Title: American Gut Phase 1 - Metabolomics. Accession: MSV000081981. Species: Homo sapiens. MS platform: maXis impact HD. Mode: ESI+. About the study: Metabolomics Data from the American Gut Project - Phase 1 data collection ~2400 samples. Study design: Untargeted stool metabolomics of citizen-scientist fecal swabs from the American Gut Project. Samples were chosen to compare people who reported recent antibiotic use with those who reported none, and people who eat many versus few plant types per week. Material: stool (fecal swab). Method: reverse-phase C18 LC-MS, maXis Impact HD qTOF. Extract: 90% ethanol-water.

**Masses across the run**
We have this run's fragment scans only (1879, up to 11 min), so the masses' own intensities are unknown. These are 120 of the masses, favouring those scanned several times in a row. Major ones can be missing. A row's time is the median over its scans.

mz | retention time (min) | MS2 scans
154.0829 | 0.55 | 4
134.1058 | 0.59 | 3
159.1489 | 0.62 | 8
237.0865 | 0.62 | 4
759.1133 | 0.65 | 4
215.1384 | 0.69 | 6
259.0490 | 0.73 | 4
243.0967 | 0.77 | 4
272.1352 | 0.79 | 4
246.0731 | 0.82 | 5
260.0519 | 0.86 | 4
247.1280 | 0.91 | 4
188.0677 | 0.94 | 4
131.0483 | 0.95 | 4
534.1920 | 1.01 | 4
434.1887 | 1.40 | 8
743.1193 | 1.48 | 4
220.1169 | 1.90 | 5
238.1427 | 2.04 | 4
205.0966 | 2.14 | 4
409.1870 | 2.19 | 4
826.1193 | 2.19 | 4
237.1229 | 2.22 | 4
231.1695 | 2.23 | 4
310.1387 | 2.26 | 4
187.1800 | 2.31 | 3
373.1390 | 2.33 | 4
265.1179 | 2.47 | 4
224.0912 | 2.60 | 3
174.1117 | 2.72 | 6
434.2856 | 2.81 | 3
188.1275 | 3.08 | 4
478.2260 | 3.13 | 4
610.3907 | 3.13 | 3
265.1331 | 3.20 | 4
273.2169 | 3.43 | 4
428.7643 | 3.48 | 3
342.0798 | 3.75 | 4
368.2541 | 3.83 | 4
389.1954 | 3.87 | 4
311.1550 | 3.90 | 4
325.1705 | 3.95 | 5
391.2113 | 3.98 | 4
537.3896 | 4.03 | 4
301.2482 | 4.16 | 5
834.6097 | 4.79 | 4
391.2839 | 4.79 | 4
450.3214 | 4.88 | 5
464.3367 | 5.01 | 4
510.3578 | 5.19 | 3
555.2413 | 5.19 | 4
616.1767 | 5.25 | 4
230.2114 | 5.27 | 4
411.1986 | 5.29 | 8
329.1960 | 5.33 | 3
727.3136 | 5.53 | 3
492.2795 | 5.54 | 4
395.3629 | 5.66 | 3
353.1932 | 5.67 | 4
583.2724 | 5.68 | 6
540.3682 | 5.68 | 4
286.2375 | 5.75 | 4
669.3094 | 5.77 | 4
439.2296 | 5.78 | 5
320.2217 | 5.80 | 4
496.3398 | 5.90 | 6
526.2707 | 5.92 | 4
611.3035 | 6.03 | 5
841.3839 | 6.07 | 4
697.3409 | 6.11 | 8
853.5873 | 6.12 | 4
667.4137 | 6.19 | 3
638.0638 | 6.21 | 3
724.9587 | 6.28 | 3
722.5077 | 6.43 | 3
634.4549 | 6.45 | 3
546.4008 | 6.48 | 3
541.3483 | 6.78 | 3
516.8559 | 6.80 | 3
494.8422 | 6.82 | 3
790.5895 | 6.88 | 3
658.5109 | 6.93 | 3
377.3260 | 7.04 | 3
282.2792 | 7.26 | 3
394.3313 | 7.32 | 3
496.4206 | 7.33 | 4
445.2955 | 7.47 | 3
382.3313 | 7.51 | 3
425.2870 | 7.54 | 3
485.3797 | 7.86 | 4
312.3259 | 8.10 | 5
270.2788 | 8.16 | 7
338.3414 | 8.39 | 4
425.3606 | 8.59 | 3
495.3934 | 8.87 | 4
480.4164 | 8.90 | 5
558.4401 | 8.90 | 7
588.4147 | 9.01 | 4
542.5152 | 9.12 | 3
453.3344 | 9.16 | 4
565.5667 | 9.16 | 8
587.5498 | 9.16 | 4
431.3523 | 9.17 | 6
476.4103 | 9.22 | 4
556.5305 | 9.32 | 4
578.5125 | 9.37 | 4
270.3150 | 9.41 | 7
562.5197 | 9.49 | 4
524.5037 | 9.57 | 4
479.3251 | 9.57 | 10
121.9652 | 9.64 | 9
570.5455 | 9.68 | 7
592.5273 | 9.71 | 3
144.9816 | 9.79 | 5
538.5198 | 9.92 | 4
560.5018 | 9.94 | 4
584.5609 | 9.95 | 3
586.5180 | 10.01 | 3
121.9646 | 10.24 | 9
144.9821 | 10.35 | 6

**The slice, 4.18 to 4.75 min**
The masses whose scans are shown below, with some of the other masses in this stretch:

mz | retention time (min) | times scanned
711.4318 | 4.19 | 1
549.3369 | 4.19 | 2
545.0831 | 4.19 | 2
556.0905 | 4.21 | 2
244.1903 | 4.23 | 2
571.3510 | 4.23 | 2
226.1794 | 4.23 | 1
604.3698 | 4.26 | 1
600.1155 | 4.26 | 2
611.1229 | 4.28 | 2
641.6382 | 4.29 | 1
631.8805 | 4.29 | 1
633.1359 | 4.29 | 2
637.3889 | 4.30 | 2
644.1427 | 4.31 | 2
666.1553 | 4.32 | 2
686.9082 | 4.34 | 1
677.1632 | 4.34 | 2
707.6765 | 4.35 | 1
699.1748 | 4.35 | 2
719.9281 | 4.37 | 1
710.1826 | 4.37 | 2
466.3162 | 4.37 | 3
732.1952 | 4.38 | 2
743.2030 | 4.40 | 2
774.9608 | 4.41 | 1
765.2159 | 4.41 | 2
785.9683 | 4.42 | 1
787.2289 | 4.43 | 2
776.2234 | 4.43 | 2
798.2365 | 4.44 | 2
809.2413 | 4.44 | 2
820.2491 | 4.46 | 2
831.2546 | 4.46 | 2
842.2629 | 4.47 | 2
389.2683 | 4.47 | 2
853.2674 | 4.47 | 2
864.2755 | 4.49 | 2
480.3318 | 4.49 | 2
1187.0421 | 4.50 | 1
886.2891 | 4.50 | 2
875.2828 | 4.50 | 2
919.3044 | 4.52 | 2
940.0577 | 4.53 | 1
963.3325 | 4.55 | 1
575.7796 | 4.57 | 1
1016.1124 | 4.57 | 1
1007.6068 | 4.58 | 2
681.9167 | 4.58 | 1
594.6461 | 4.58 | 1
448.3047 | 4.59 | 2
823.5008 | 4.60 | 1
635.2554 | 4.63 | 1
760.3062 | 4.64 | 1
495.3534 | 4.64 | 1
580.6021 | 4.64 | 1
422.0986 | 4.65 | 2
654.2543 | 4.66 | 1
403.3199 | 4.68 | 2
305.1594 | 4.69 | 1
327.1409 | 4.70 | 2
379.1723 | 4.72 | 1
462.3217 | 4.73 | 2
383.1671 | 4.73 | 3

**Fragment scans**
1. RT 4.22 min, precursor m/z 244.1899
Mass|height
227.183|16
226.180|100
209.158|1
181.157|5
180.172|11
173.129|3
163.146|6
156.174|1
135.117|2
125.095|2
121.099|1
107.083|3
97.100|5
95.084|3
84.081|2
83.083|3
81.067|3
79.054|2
Ion C13H26NO3+, likely [M+H]+ of C13H25NO3; structure open. Estimated probability 0.97.
Annotated peaks:
- 226.180: C13H24NO2+ loss of H2O
- 181.157: C12H21O+ loss of CH5NO2
- 163.146: C12H19+
- 97.100: C7H13+ loss of C6H13NO3

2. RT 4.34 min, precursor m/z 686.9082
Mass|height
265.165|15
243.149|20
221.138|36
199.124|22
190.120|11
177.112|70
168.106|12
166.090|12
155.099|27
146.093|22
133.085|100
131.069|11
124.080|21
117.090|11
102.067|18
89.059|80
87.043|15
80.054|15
Fragments with one fitting formula: 89.059 C4H9O2+, 87.043 C4H7O2+. Commonly read as 89.059 (polyethylene glycol unit), though other structures fit. No formula scored well. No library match.

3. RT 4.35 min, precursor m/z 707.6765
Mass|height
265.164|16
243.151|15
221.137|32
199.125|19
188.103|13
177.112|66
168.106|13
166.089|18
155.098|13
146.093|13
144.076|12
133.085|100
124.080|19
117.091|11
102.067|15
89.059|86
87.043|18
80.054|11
Fragments with one fitting formula: 117.091 C6H13O2+, 89.059 C4H9O2+, 87.043 C4H7O2+. Commonly read as 89.059 (polyethylene glycol unit), though other structures fit. No formula scored well. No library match.

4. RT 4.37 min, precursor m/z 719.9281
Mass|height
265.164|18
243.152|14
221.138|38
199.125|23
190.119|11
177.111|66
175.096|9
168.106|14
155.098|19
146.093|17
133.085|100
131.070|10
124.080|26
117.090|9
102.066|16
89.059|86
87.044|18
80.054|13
Fragments with one fitting formula: 89.059 C4H9O2+, 87.044 C4H7O2+. Commonly read as 89.059 (polyethylene glycol unit), though other structures fit. No formula scored well. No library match.

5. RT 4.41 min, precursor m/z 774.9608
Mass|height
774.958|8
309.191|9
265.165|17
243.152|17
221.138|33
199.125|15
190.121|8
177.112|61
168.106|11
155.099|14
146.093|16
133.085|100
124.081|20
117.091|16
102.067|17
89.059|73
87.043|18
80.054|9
Fragments with one fitting formula: 117.091 C6H13O2+, 89.059 C4H9O2+, 87.043 C4H7O2+. Commonly read as 89.059 (polyethylene glycol unit), though other structures fit. No formula scored well. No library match.

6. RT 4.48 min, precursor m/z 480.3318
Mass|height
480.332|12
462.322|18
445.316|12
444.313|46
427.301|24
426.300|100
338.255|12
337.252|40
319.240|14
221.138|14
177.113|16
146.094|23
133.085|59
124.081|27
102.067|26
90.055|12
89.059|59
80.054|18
Ion C27H46NO6+, likely [M+H]+ of C27H45NO6; structure open. Estimated probability 0.75.
Annotated peaks:
- 480.332: C27H46NO6+ precursor
- 426.300: C27H40NO3+ loss of 3 H2O
- 337.252: C24H33O+
- 319.240: C24H31+
- 90.055: C3H8NO2+
Candidates for C27H45NO6 [M+H]+, with the chance of each:
- CC(CCC(=O)NCCC(=O)O)C1CCC2C3C(O)CC4CC(O)CCC4(C)C3CC(O)C12C, p=0.07
- Cholylsarcosine, CC(CCC(=O)N(C)CC(=O)O)C1CCC2C3C(O)CC4CC(O)CCC4(C)C3CC(O)C12C, p=0.05
- Ala-CA, CC(NC(=O)CCC(C)C1CCC2C3C(O)CC4CC(O)CCC4(C)C3CC(O)C12C)C(=O)O, p=0.03
- not listed, p=0.85

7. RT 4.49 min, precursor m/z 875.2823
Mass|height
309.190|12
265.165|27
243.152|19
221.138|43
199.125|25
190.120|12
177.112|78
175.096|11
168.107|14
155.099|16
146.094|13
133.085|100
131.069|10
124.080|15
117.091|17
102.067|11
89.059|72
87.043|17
Fragments with one fitting formula: 117.091 C6H13O2+, 89.059 C4H9O2+, 87.043 C4H7O2+. Commonly read as 89.059 (polyethylene glycol unit), though other structures fit. No formula scored well. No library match.

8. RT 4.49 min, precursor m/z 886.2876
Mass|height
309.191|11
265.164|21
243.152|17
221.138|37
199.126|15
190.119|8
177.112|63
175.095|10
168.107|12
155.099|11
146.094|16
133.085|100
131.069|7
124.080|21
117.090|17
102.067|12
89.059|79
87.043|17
Fragments with one fitting formula: 89.059 C4H9O2+, 87.043 C4H7O2+. Commonly read as 89.059 (polyethylene glycol unit), though other structures fit. No formula scored well. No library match.

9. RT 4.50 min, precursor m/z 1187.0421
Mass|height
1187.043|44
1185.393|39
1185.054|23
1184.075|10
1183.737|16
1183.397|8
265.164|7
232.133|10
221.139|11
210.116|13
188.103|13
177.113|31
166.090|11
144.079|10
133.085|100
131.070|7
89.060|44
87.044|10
Fragments with one fitting formula: 144.079 C10H10N+, 133.085 C6H13O3+, 89.060 C4H9O2+, 87.044 C4H7O2+. Commonly read as 133.085 (polyethylene glycol unit), 89.060 (polyethylene glycol unit), though other structures fit. No formula scored well. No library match.

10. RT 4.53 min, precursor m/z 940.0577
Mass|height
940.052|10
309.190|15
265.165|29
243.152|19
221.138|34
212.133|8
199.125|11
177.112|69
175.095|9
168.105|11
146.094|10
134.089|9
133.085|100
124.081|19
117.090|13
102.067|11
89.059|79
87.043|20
Fragments with one fitting formula: 89.059 C4H9O2+, 87.043 C4H7O2+. Commonly read as 89.059 (polyethylene glycol unit), though other structures fit. No formula scored well. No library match.

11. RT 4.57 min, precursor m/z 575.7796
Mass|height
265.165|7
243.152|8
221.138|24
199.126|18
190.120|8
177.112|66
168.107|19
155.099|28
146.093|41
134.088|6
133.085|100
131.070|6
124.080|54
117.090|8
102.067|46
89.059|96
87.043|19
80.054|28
Fragments with one fitting formula: 131.070 C6H11O3+, 89.059 C4H9O2+, 87.043 C4H7O2+. Commonly read as 89.059 (polyethylene glycol unit), though other structures fit. No formula scored well. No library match.

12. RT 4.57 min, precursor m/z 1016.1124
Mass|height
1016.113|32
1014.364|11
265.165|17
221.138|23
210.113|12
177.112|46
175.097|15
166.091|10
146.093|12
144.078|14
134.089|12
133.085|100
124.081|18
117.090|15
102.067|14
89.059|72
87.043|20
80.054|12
Fragments with one fitting formula: 89.059 C4H9O2+, 87.043 C4H7O2+. Commonly read as 89.059 (polyethylene glycol unit), though other structures fit. No formula scored well. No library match.

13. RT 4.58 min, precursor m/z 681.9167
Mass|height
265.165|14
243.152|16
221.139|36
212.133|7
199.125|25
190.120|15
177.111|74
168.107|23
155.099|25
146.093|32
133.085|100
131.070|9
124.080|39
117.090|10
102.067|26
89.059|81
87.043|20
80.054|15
Fragments with one fitting formula: 89.059 C4H9O2+, 87.043 C4H7O2+. Commonly read as 89.059 (polyethylene glycol unit), though other structures fit. No formula scored well. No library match.

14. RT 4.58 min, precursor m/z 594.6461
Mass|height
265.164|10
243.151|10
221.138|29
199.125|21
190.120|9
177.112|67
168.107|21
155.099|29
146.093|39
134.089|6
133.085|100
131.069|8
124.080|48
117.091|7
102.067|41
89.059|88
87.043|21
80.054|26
Fragments with one fitting formula: 89.059 C4H9O2+, 87.043 C4H7O2+. Commonly read as 89.059 (polyethylene glycol unit), though other structures fit. No formula scored well. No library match.

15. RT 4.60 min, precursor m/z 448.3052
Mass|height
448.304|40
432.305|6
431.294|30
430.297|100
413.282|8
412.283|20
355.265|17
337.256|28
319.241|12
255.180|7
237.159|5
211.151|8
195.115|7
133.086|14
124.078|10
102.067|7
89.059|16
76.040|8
Ion formula C26H42NO5+; adduct and structure open. This scan alone may not settle the call.

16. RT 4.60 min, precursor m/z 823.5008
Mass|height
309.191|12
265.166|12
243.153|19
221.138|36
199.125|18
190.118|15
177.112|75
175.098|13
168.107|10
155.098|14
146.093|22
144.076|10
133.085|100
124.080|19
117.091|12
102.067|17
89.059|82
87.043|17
Fragments with one fitting formula: 89.059 C4H9O2+, 87.043 C4H7O2+. Commonly read as 89.059 (polyethylene glycol unit), though other structures fit. No formula scored well. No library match.

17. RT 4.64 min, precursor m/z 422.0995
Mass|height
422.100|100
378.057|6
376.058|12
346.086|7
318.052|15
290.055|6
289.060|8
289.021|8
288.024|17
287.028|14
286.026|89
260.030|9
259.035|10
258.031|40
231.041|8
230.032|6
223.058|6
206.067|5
[M+H]+ of C20H20ClNO7, probably O-Des[2-aminoethyl]-O-carboxymethyl dehydroamlodipine, CCOC(=O)c1c(COCC(=O)O)nc(C)c(C(=O)OC)c1-c1ccccc1Cl. Estimated probability 0.83. Class: Benzene and substituted derivatives.
Annotated peaks:
- 422.100: C20H21ClNO7+ precursor
- 376.058: C18H15ClNO6+ loss of C2H6O
- 318.052: C16H13ClNO4+ loss of C4H8O3
- 290.055: C15H13ClNO3+ loss of C5H8O4
- 289.060: C16H14ClO3+ loss of C4H7NO4
- 288.024: C11H11ClNO6+ loss of C9H10O
- 286.026: C15H9ClNO3+ loss of C5H12O4
- 260.030: C10H11ClNO5+ loss of C10H10O2
- 258.031: C14H9ClNO2+ loss of C6H12O5
- 231.041: C10H12ClO4+ loss of C10H9NO3
- 223.058: C11H11O5+ loss of C9H10ClNO2
Candidates for C20H20ClNO7 [M+H]+, with the chance of each:
- O-Des[2-aminoethyl]-O-carboxymethyl dehydroamlodipine, CCOC(=O)c1c(COCC(=O)O)nc(C)c(C(=O)OC)c1-c1ccccc1Cl, p=0.83
- not listed, p=0.17

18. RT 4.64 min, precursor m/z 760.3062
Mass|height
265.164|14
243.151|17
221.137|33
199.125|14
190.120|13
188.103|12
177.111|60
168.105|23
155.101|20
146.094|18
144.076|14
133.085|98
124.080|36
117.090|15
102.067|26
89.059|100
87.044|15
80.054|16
Fragments with one fitting formula: 144.076 C5H10N3O2+, 89.059 C4H9O2+, 87.044 C4H7O2+. Commonly read as 89.059 (polyethylene glycol unit), though other structures fit. No formula scored well. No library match.

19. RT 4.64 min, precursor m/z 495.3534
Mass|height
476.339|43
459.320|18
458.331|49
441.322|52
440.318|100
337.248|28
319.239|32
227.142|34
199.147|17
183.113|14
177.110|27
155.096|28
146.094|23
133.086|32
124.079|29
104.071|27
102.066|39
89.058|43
Precursor loses 3 H2O to 441.322. Fragments with one fitting formula: 133.086 C6H13O3+, 104.071 C4H10NO2+, 89.058 C4H9O2+. Commonly read as 133.086 (polyethylene glycol unit), 89.058 (polyethylene glycol unit), though other structures fit. No formula scored well. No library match.

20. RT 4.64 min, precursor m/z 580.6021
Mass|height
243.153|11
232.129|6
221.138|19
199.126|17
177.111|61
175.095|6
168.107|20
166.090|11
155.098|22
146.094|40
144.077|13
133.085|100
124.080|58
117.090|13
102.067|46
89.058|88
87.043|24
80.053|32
Fragments with one fitting formula: 89.058 C4H9O2+, 87.043 C4H7O2+. Commonly read as 89.058 (polyethylene glycol unit), though other structures fit. No formula scored well. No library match.

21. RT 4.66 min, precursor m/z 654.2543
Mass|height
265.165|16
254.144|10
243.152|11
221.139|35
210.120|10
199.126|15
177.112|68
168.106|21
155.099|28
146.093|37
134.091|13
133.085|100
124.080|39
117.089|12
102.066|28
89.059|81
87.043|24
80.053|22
Fragments with one fitting formula: 133.085 C6H13O3+, 89.059 C4H9O2+, 87.043 C4H7O2+. Commonly read as 133.085 (polyethylene glycol unit), 89.059 (polyethylene glycol unit), though other structures fit. No formula scored well. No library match.

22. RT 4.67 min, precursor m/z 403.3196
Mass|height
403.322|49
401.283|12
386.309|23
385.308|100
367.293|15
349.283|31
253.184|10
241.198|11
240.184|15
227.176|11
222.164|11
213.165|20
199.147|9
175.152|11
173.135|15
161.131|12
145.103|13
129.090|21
Ion formula C26H43O3+; adduct and structure open.

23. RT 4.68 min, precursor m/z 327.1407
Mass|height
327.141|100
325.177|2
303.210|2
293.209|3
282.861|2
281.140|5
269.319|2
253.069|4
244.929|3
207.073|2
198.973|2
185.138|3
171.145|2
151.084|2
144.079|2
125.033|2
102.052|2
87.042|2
Fragments with one fitting formula: 144.079 C10H10N+, 125.033 C5H5N2O2+. No formula scored well. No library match.

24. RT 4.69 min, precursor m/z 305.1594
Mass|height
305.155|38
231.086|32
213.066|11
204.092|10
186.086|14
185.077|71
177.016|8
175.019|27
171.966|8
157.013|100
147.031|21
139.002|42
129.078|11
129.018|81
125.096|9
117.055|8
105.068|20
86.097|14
Fragments with one fitting formula: 125.096 C8H13O+, 86.097 C5H12N+. No formula scored well. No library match.

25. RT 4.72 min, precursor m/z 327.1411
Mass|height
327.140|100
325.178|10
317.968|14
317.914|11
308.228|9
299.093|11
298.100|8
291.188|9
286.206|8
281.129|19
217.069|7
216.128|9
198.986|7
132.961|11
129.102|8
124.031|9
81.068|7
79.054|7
Fragments with one fitting formula: 129.102 C6H13N2O+, 79.054 C6H7+. No formula scored well. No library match.

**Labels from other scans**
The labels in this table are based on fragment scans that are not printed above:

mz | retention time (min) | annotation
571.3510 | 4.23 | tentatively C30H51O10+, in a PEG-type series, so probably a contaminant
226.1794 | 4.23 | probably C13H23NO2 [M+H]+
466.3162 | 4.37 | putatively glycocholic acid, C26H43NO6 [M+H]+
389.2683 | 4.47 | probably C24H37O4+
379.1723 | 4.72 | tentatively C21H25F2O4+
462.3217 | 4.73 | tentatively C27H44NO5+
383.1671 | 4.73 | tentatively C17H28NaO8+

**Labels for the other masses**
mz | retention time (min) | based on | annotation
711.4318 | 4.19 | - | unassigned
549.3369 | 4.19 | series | probably an ethoxylated polymer, one of a series with steps of C2H4O
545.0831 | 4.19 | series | probably an ethoxylated polymer, one of a series with steps of C2H4O
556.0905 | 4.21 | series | probably an ethoxylated polymer, one of a series with steps of C2H4O
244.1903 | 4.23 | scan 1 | probably C13H25NO3 [M+H]+
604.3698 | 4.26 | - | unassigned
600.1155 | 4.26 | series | probably an ethoxylated polymer, one of a series with steps of C2H4O
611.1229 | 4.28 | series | probably an ethoxylated polymer, one of a series with steps of C2H4O
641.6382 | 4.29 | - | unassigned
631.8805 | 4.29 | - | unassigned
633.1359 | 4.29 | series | probably an ethoxylated polymer, one of a series with steps of C2H4O
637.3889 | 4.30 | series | probably an ethoxylated polymer, one of a series with steps of C2H4O
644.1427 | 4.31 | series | probably an ethoxylated polymer, one of a series with steps of C2H4O
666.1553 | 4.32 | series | probably an ethoxylated polymer, one of a series with steps of C2H4O
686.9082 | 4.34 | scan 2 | unassigned
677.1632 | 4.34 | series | probably an ethoxylated polymer, one of a series with steps of C2H4O
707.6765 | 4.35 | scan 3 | unassigned
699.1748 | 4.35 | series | probably an ethoxylated polymer, one of a series with steps of C2H4O
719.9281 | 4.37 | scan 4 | unassigned
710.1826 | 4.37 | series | probably an ethoxylated polymer, one of a series with steps of C2H4O
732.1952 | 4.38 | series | probably an ethoxylated polymer, one of a series with steps of C2H4O
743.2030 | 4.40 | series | probably an ethoxylated polymer, one of a series with steps of C2H4O
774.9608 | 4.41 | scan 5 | unassigned
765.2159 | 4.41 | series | probably an ethoxylated polymer, one of a series with steps of C2H4O
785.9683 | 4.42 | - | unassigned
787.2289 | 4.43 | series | probably an ethoxylated polymer, one of a series with steps of C2H4O
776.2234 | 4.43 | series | probably an ethoxylated polymer, one of a series with steps of C2H4O
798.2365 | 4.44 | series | probably an ethoxylated polymer, one of a series with steps of C2H4O
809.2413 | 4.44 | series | probably an ethoxylated polymer, one of a series with steps of C2H4O
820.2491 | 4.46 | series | probably an ethoxylated polymer, one of a series with steps of C2H4O
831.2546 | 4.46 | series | probably an ethoxylated polymer, one of a series with steps of C2H4O
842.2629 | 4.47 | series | probably an ethoxylated polymer, one of a series with steps of C2H4O
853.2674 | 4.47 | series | probably an ethoxylated polymer, one of a series with steps of C2H4O
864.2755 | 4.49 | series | probably an ethoxylated polymer, one of a series with steps of C2H4O
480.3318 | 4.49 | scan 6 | probably C27H45NO6 [M+H]+
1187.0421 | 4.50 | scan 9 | unassigned
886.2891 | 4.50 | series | probably an ethoxylated polymer, one of a series with steps of C2H4O
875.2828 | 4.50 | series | probably an ethoxylated polymer, one of a series with steps of C2H4O
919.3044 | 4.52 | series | probably an ethoxylated polymer, one of a series with steps of C2H4O
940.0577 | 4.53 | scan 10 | unassigned
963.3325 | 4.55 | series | probably an ethoxylated polymer, one of a series with steps of C2H4O
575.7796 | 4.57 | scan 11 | unassigned
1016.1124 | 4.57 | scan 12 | unassigned
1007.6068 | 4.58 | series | probably an ethoxylated polymer, one of a series with steps of C2H4O
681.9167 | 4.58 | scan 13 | unassigned
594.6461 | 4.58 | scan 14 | unassigned
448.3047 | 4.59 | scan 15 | probably C26H42NO5+
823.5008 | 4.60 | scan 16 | unassigned
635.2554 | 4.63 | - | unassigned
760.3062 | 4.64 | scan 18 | unassigned
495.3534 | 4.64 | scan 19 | unassigned
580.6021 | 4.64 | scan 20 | unassigned
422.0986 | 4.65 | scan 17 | likely O-Des[2-aminoethyl]-O-carboxymethyl dehydroamlodipine, C20H20ClNO7 [M+H]+
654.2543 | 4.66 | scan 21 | unassigned
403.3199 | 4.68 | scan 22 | probably C26H43O3+
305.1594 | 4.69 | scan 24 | unassigned
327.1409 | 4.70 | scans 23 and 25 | unassigned